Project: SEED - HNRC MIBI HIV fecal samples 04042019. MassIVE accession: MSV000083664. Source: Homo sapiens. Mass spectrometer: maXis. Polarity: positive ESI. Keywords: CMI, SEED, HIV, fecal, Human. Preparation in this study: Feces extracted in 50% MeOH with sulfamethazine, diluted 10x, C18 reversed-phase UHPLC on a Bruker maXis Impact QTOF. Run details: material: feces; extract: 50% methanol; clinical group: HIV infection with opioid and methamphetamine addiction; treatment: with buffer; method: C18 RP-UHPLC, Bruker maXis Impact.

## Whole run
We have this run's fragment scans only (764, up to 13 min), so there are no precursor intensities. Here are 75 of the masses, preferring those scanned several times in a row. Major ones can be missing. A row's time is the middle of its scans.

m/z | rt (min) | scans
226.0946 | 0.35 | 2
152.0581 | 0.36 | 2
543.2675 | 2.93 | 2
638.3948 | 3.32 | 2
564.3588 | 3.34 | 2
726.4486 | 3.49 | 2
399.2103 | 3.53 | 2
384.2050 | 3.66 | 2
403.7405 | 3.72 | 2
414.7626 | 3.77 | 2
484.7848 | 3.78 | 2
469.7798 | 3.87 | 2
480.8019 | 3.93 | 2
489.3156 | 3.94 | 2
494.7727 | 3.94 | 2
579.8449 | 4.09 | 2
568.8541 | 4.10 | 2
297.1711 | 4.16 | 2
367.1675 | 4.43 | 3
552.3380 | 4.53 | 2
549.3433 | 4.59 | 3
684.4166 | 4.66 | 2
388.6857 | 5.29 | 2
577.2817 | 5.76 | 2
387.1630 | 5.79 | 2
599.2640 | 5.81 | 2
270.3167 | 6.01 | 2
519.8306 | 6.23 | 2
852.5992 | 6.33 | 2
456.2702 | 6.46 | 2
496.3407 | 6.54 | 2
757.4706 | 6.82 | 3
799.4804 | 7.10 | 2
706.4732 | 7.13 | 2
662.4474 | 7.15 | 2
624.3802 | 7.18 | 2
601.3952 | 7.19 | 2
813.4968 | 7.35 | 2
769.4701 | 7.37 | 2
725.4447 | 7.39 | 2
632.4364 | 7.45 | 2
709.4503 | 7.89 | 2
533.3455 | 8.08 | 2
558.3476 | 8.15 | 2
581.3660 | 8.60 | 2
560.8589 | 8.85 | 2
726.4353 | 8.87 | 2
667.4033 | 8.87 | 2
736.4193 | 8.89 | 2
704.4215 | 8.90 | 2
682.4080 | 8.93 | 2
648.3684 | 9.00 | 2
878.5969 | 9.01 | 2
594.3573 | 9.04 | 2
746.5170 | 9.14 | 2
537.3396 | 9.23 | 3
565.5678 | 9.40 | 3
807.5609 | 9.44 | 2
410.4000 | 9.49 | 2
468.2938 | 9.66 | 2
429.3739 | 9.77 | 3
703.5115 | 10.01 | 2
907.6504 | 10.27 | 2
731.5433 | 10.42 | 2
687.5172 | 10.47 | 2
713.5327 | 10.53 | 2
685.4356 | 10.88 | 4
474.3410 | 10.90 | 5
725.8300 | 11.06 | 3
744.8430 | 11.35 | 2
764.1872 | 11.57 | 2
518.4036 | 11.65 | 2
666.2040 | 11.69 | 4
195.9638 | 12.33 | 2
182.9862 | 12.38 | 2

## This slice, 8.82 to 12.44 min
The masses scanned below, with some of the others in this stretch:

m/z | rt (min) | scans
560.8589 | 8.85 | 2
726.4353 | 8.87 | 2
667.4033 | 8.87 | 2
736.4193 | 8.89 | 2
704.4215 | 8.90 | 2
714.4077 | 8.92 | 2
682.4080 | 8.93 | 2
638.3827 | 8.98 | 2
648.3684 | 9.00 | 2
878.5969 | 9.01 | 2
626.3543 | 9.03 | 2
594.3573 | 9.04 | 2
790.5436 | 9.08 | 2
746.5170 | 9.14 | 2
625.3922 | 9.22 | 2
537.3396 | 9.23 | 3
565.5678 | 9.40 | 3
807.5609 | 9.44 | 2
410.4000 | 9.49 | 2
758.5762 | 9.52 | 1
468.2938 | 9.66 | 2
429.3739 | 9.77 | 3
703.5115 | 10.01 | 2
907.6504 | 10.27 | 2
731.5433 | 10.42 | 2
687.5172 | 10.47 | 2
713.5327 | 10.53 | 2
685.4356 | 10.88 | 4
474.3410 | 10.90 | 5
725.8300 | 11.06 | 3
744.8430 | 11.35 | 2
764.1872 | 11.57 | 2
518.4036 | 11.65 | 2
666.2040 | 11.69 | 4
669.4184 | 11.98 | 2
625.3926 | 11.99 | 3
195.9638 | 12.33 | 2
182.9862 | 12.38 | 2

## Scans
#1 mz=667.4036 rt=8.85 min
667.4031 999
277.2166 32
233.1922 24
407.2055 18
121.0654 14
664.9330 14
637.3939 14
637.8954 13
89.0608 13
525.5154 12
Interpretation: Small ions: 121.0654 C8H9O+, 89.0608 C4H9O2+.

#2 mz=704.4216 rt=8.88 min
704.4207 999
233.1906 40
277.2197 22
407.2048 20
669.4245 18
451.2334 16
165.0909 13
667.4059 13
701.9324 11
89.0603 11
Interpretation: Small ions: 89.0603 C4H9O2+.

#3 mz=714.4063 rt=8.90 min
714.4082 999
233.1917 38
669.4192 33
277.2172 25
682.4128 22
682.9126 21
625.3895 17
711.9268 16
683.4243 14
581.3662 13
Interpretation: No annotation.

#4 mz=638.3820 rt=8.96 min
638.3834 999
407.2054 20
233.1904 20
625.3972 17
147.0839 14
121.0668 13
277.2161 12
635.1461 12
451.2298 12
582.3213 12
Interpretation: Mass differences fit C4H8 to 582.3213.

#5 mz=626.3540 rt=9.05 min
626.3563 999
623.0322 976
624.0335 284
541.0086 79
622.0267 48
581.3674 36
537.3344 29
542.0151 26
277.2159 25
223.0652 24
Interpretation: Tentative composition C32H52NO11+. This scan alone may not settle the call.

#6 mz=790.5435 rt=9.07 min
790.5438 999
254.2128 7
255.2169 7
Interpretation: Tentative composition C45H77NO8P+. This scan alone may not settle the call. (p = 0.69).
Structure candidates for C45H76NO8P [M+H]+, most likely first: CCC=CCC=CCC=CCC=CCCCCC(=O)OCC(O)COP(=O)(O)OCCNC(=O)CCCCCCCCC=CCC=CCC=CCCCCC 10% | not listed 90%

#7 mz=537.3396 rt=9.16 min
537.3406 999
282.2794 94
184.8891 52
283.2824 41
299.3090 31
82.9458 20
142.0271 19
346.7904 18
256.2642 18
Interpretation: Tentative composition C28H50NaO8+. This ion alone may not settle the call.

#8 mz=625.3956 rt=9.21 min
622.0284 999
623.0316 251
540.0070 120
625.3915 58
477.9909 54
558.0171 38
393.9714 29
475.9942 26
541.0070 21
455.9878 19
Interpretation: Tentative composition C32H58NaO10+. This ion alone may not settle the call. Much of the strong signal is not assigned to this ion.

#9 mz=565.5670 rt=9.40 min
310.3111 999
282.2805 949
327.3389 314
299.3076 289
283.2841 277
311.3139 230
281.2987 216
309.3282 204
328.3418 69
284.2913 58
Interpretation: The ion is C36H73N2O2+. (p = 1.00)

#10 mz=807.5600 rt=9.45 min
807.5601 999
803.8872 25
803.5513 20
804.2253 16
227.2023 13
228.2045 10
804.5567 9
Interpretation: The ion is C44H80NaO11+. This ion alone may not settle the call.

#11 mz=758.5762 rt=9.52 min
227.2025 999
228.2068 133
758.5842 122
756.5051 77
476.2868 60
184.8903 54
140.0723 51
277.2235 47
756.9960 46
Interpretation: [M+NH4]+ of C42H76O10; probably CCCCCCCCCCCC(=O)OCCOCCOCCOCCOCCOCCOCCOCCOc1ccc(CCCCCCCC)cc1 or a near isomer. (p = 0.75) Likely class: Benzene and substituted derivatives.

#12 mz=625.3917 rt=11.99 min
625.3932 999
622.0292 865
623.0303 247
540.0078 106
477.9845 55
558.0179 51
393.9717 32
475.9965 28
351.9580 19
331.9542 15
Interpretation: The ion is C32H58NaO10+. This ion alone may not settle the call. Much of the strong signal is not assigned to this ion.

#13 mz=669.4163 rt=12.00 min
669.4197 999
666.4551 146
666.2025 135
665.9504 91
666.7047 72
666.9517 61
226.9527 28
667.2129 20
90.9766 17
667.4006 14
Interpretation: Tentative composition C34H62NaO11+. This ion alone may not settle the call.

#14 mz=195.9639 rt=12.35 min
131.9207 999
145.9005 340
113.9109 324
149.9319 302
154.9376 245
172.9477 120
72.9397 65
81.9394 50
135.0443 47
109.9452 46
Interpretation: Likely inorganic or metal-containing ion. (p = 0.80)

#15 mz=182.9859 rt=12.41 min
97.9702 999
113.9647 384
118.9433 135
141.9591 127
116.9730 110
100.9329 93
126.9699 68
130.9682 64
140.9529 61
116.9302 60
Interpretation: Likely inorganic or metal-containing ion. (p = 0.80)

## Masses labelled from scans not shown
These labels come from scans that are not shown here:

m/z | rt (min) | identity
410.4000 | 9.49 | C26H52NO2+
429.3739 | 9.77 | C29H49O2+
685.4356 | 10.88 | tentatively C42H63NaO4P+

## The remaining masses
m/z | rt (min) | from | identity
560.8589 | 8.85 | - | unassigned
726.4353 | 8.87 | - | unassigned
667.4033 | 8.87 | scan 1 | unassigned
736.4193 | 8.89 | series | likely an ethoxylated polymer, one of a series with steps of C2H4O
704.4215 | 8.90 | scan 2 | unassigned
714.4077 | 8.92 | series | likely an ethoxylated polymer, one of a series with steps of C2H4O
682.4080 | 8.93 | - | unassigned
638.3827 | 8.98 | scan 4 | unassigned
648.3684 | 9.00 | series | likely an ethoxylated polymer, one of a series with steps of C2H4O
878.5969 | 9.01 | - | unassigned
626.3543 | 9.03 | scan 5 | tentatively C32H52NO11+, in a PEG-type series, so probably a contaminant
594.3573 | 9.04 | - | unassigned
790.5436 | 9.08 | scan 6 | tentatively C45H77NO8P+
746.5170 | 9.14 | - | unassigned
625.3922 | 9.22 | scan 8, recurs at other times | tentatively C32H58NaO10+ (the spectrum may be mixed) (perhaps background, or a peak's tail)
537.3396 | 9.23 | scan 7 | tentatively C28H50NaO8+
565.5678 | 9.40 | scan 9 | C36H73N2O2+
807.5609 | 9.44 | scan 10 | probably C44H80NaO11+
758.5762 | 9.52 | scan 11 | likely CCCCCCCCCCCC(=O)OCCOCCOCCOCCOCCOCCOCCOCCOc1ccc(CCCCCCCC)cc1 or an isomer, C42H76O10 [M+NH4]+, usually a lab contaminant
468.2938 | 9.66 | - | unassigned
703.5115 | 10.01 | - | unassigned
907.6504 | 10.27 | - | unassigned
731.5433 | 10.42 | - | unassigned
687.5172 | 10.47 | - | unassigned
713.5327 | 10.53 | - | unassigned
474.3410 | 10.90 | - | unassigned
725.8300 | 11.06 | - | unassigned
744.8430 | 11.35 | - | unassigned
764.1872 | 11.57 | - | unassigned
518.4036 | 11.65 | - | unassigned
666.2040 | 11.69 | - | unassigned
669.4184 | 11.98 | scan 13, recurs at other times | tentatively C34H62NaO11+ (perhaps background, or a peak's tail)
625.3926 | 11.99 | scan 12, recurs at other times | probably C32H58NaO10+ (the spectrum may be mixed) (perhaps background, or a peak's tail)
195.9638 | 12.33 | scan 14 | probably an inorganic or metal-containing ion
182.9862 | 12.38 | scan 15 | probably an inorganic or metal-containing ion